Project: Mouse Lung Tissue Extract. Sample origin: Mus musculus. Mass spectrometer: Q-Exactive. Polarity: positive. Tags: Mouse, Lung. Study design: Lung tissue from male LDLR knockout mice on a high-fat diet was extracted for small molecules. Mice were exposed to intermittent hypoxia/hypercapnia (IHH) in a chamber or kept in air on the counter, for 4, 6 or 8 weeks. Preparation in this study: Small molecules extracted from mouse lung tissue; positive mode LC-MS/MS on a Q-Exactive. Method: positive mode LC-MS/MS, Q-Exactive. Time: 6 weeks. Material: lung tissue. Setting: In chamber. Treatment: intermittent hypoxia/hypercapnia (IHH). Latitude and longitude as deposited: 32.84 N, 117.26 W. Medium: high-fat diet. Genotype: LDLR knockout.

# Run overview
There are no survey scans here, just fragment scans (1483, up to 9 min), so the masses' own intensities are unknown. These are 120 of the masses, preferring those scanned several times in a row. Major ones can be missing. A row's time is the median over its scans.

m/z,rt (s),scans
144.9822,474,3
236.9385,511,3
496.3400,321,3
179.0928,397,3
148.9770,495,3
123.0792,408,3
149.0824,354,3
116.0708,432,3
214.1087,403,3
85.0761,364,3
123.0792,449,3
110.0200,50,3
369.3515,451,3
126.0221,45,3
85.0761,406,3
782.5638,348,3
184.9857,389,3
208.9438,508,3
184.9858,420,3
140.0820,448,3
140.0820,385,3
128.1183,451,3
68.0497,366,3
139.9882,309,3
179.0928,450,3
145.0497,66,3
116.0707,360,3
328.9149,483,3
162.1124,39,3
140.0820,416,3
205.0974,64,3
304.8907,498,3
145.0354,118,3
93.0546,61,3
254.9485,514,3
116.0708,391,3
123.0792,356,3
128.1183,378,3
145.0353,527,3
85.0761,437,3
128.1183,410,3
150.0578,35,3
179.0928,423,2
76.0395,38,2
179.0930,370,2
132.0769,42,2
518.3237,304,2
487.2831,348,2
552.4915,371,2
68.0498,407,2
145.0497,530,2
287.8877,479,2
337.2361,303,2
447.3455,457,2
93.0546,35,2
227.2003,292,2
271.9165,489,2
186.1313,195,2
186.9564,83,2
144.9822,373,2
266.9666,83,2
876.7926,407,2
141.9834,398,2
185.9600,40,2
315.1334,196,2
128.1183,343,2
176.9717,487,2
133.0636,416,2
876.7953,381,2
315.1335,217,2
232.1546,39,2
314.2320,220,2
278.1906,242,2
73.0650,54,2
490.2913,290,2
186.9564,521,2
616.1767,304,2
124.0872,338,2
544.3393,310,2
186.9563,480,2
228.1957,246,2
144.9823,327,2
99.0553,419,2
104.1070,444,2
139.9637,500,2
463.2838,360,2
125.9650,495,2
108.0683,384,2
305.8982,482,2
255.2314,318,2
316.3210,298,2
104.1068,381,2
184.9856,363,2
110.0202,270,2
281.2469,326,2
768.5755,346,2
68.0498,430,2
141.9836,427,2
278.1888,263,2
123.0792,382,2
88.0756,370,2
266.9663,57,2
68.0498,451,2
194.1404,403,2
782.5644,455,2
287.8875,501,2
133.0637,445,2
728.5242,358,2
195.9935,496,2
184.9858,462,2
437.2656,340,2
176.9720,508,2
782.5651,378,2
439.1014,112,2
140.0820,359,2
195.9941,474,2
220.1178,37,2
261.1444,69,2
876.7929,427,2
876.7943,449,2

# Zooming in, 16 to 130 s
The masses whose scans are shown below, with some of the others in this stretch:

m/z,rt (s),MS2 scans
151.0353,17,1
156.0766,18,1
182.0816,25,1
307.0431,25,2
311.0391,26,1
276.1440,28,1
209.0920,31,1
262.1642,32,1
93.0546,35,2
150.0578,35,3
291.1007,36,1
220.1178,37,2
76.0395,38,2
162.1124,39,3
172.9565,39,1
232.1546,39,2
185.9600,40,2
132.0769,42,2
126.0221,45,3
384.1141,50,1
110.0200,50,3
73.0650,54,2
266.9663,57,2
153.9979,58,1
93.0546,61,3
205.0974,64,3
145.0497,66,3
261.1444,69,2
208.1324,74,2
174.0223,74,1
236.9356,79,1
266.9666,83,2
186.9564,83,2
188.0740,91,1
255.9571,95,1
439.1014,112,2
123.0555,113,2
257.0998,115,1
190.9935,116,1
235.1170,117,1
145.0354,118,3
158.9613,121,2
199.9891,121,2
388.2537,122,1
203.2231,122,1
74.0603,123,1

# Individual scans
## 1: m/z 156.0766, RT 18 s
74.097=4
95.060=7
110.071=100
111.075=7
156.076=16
histidine, NC(Cc1c[nH]cn1)C(=O)O; C6H9N3O2, [M+H]+. No standard was run. Estimated probability 0.91. Likely class: Carboxylic acids and derivatives.
Structure candidates for C6H9N3O2 [M+H]+, most likely first:
  histidine, NC(Cc1c[nH]cn1)C(=O)O, p=91%
  not listed, p=9%
Annotated peaks:
  156.076: C6H10N3O2+ precursor
  110.071: C5H8N3+ histidine immonium
  95.060: C5H7N2+ (loss of CH3NO2)

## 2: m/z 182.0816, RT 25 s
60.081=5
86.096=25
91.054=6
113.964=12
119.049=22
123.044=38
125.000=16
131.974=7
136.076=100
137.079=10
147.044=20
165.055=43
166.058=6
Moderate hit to Tyrosine, C(=O)(O)C(N)Cc1ccc(O)cc1; C9H11NO3 as [M+H]+. The formula is firmer than the structure. Compound class: Organic acids and derivatives / Carboxylic acids and derivatives.
Annotated peaks:
  165.055: C9H9O3+ (loss of NH3)
  147.044: C9H7O2+ (loss of H2O + NH3)
  136.076: C8H10NO+ (loss of CH2O2)
  123.044: C7H7O2+ (loss of C2H5NO)
  119.049: C8H7O+ (loss of CH5NO2)
  91.054: C7H7+ (loss of C2H5NO3)

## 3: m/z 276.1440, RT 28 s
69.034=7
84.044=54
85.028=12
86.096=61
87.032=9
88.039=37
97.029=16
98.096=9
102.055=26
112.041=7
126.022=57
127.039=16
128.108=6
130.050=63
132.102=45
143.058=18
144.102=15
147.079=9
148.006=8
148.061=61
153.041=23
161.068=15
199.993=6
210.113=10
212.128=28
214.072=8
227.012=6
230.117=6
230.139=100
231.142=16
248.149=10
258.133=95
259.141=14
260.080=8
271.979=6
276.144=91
Ion formula probably C12H22NO6+. Estimated probability 0.68. Likely class: Carboxylic acids and derivatives.
Annotated peaks:
  276.144: C12H22NO6+ precursor
  258.133: C12H20NO5+ (loss of H2O)
  248.149: C11H22NO5+ (loss of CO)
  230.139: C11H20NO4+ (loss of CH2O2)
  214.072: C9H12NO5+
  212.128: C11H18NO3+ (loss of CH2O2 + H2O)
  210.113: C11H16NO3+
  148.061: C5H10NO4+
  144.102: C7H14NO2+
  132.102: C6H14NO2+
  130.050: C5H8NO3+
  127.039: C6H7O3+
  112.041: C5H6NO2+
  102.055: C4H8NO2+
  98.096: C6H12N+
  97.029: C5H5O2+
  88.039: C3H6NO2+
  86.096: C5H12N+
  85.028: C4H5O2+
  84.044: C4H6NO+
  69.034: C4H5O+

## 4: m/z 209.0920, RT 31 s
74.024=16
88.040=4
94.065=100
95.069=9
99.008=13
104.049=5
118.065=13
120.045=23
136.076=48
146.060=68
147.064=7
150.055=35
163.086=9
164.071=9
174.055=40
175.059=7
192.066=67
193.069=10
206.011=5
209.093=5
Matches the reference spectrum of Kynurenine. Formula C10H12N2O3, ion [M+H]+, structure Nc1ccccc1C(=O)CC(N)C(=O)O. No standard was run, so an isomer is possible. Belongs to Organic oxygen compounds / Organooxygen compounds.
Annotated peaks:
  209.093: C10H13N2O3+ precursor
  192.066: C10H10NO3+ (loss of NH3)
  174.055: C10H8NO2+ (loss of H2O + NH3)
  164.071: C9H10NO2+ (loss of CH3NO)
  163.086: C9H11N2O+ (loss of CH2O2)
  150.055: C8H8NO2+ (loss of C2H5NO)
  146.060: C9H8NO+ (loss of CH5NO2)
  136.076: C8H10NO+ from *CC(=O)c1ccccc1N
  120.045: C7H6NO+ from *C(=O)c1ccccc1N
  118.065: C8H8N+ (loss of C2H5NO3)
  104.049: C7H6N+
  99.008: C4H3O3+
  94.065: C6H8N+ from *c1ccccc1N
  88.040: C3H6NO2+
  74.024: C2H4NO2+

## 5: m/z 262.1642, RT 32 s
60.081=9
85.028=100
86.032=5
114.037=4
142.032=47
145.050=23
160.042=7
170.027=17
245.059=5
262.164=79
[M+H]+ of CAR 5:0;O, C12H23NO5 (rule-based lipid annotation).
Annotated peaks:
  262.164: C12H24NO5+ precursor
  145.050: C6H9O4+
  85.028: C4H5O2+
  60.081: C3H10N+

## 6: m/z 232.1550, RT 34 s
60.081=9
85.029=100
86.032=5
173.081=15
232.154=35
C11H21NO4, seen as [M+H]+: CAR 4:0. Branching and the place of the chain on the backbone are not determined. (acylcarnitine).
Annotated peaks:
  232.154: C11H22NO4+ precursor
  173.081: C8H13O4+ (loss of C3H9N)
  85.029: C4H5O2+
  60.081: C3H10N+

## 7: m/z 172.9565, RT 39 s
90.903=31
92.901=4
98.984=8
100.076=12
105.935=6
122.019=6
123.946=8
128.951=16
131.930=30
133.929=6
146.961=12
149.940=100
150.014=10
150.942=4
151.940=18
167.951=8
Reads as inorganic or metal-containing ion. Estimated probability 0.80.

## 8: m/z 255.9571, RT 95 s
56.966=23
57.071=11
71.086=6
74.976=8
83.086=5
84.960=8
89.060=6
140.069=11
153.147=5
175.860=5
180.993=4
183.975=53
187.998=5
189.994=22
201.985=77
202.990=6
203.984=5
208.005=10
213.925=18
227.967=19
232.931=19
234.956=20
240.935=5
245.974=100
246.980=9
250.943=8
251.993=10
Reads as inorganic or metal-containing ion. Estimated probability 0.80.

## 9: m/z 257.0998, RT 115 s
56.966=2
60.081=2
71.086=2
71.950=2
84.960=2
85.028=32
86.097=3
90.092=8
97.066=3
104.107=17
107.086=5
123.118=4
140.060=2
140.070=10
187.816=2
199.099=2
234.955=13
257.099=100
Ion formula C10H18NaO6+; adduct and structure open. Another ion of the same compound would help confirm this.

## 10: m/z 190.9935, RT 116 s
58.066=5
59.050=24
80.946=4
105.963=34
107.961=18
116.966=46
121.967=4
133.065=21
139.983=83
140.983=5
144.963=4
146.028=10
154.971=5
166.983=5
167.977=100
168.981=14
Reads as inorganic or metal-containing ion. Estimated probability 0.80.

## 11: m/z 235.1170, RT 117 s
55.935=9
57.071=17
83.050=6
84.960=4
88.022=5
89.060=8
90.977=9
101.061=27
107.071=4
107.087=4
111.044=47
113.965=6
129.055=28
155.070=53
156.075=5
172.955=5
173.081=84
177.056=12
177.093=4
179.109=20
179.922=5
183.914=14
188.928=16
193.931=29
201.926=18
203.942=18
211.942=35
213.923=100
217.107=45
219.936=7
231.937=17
C10H19O6+; most likely C10H18O6 as [M+H]+. No structure assigned. Estimated probability 0.94.
Structure candidates for C10H18O6 [M+H]+, most likely first:
  6-[2-(2-hydroxyethoxy)ethoxy]-6-oxohexanoic acid, O=C(O)CCCCC(=O)OCCOCCO, p=10%
  bis(2-hydroxyethyl) hexanedioate, O=C(CCCCC(=O)OCCO)OCCO, p=6%
  not listed, p=84%
Annotated peaks:
  217.107: C10H17O5+ (loss of H2O)
  173.081: C8H13O4+ (loss of C2H6O2)
  155.070: C8H11O3+
  129.055: C6H9O3+
  111.044: C6H7O2+
  107.071: C4H11O3+
  101.061: C5H9O2+
  89.060: C4H9O2+
  83.050: C5H7O+
  57.071: C4H9+

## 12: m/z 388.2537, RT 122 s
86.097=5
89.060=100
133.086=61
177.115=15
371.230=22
Likely Octaethylene glycol, OCCOCCOCCOCCOCCOCCOCCOCCO (C16H34O9, [M+NH4]+). Estimated probability 0.89. Likely class: Organooxygen compounds.
Structure candidates for C16H34O9 [M+NH4]+, most likely first:
  Octaethylene glycol, OCCOCCOCCOCCOCCOCCOCCOCCO, p=89%
  not listed, p=11%
Annotated peaks:
  371.230: C16H35O9+ (loss of NH3)
  177.115: C11H15NO+•
  133.086: C6H13O3+ from *CCOCCOCCO
  89.060: C4H9O2+ from *CCOCCO

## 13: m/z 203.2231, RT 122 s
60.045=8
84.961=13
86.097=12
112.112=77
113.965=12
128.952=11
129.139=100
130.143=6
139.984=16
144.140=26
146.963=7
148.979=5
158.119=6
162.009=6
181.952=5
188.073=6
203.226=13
Likely Spermine, NCCCNCCCCNCCCN (C10H26N4, [M+H]+). Much of the strong signal is not assigned to this ion.

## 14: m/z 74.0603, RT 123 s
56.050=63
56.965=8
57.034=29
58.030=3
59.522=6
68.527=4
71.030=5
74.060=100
C3H8NO+; most likely C3H7NO as [M+H]+. No structure assigned. Estimated probability 0.99.
Structure candidates for C3H7NO [M+H]+, most likely first:
  Aminoacetone, CC(=O)CN, p=26%
  Propanamide, CCC(N)=O, p=4%
  3-Aminopropanal, NCCC=O, p=3%
  not listed, p=67%
Annotated peaks:
  74.060: C3H8NO+ precursor
  58.030: C2H4NO+ (loss of CH4)
  57.034: C3H5O+ (loss of NH3)
  56.050: C3H6N+ (loss of H2O)

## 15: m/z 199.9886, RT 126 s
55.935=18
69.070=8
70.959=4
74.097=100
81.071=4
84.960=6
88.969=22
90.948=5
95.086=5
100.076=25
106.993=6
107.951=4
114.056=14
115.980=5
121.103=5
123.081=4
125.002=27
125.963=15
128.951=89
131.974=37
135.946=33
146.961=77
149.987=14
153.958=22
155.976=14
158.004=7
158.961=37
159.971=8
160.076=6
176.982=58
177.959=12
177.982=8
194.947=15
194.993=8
Reads as inorganic or metal-containing ion. Estimated probability 0.80.

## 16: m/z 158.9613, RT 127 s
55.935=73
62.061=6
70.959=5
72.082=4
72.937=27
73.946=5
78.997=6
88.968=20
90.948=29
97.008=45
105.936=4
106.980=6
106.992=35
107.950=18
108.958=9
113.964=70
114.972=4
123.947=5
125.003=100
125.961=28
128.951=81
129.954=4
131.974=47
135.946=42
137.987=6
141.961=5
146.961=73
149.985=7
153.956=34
Reads as salt cluster ion. Estimated probability 0.80.

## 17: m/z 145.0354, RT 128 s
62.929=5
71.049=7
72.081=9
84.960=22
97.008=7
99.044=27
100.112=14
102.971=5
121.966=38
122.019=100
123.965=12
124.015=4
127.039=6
Ion formula probably C3H5N4O3+. Possibly formed in the source. Much of the strong signal is not assigned to this ion.

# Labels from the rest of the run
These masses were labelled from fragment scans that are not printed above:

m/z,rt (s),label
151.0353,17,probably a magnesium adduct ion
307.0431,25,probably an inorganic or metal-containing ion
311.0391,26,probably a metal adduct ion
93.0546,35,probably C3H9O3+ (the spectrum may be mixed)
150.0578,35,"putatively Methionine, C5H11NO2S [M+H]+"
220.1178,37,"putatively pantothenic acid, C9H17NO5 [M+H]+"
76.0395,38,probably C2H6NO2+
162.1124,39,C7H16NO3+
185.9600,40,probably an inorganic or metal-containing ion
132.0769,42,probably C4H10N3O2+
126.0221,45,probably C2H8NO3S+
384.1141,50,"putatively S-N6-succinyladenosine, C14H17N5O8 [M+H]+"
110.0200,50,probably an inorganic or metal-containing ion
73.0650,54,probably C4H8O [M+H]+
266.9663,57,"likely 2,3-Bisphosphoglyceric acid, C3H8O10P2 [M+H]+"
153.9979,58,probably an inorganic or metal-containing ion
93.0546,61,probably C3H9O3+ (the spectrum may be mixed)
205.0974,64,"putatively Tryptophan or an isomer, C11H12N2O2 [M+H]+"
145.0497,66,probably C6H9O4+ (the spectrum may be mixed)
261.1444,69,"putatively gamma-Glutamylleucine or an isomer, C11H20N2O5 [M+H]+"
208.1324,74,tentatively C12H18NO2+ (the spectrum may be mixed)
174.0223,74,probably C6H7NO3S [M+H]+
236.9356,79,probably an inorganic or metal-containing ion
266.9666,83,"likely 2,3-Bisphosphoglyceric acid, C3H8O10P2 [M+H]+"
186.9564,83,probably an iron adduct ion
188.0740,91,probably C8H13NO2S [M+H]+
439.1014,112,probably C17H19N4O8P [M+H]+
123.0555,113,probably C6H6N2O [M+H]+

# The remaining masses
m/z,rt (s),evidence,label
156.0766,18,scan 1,"histidine, C6H9N3O2 [M+H]+"
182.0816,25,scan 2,"tentatively Tyrosine or an isomer, C9H11NO3 [M+H]+"
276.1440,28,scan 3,tentatively C12H22NO6+
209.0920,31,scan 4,"putatively Kynurenine, C10H12N2O3 [M+H]+"
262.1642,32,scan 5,"CAR 5:0;O, C12H23NO5 [M+H]+"
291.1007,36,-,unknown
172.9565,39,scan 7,probably an inorganic or metal-containing ion
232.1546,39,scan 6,"putatively CAR 4:0, C11H21NO4 [M+H]+"
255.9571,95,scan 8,probably an inorganic or metal-containing ion
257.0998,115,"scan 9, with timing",probably [M+Na]+ of the molecule that gives 235.1170 (C10H18O6)
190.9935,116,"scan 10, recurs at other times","probably an inorganic or metal-containing ion (perhaps background, or a peak's tail)"
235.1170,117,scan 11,probably C10H18O6 [M+H]+
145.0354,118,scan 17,tentatively C3H5N4O3+ (the spectrum may be mixed)
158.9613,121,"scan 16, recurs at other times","probably a salt cluster ion (perhaps background, or a peak's tail)"
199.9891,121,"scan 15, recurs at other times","probably an inorganic or metal-containing ion (perhaps background, or a peak's tail)"
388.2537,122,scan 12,"likely Octaethylene glycol, C16H34O9 [M+NH4]+, usually a lab contaminant"
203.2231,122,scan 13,"likely Spermine, C10H26N4 [M+H]+ (the spectrum may be mixed)"
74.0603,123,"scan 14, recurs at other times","probably C3H7NO [M+H]+ (perhaps background, or a peak's tail)"

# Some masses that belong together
- At 117 s, 2 masses probably come from one molecule, C10H18O6: 235.1170 [M+H]+ and 257.0998 [M+Na]+.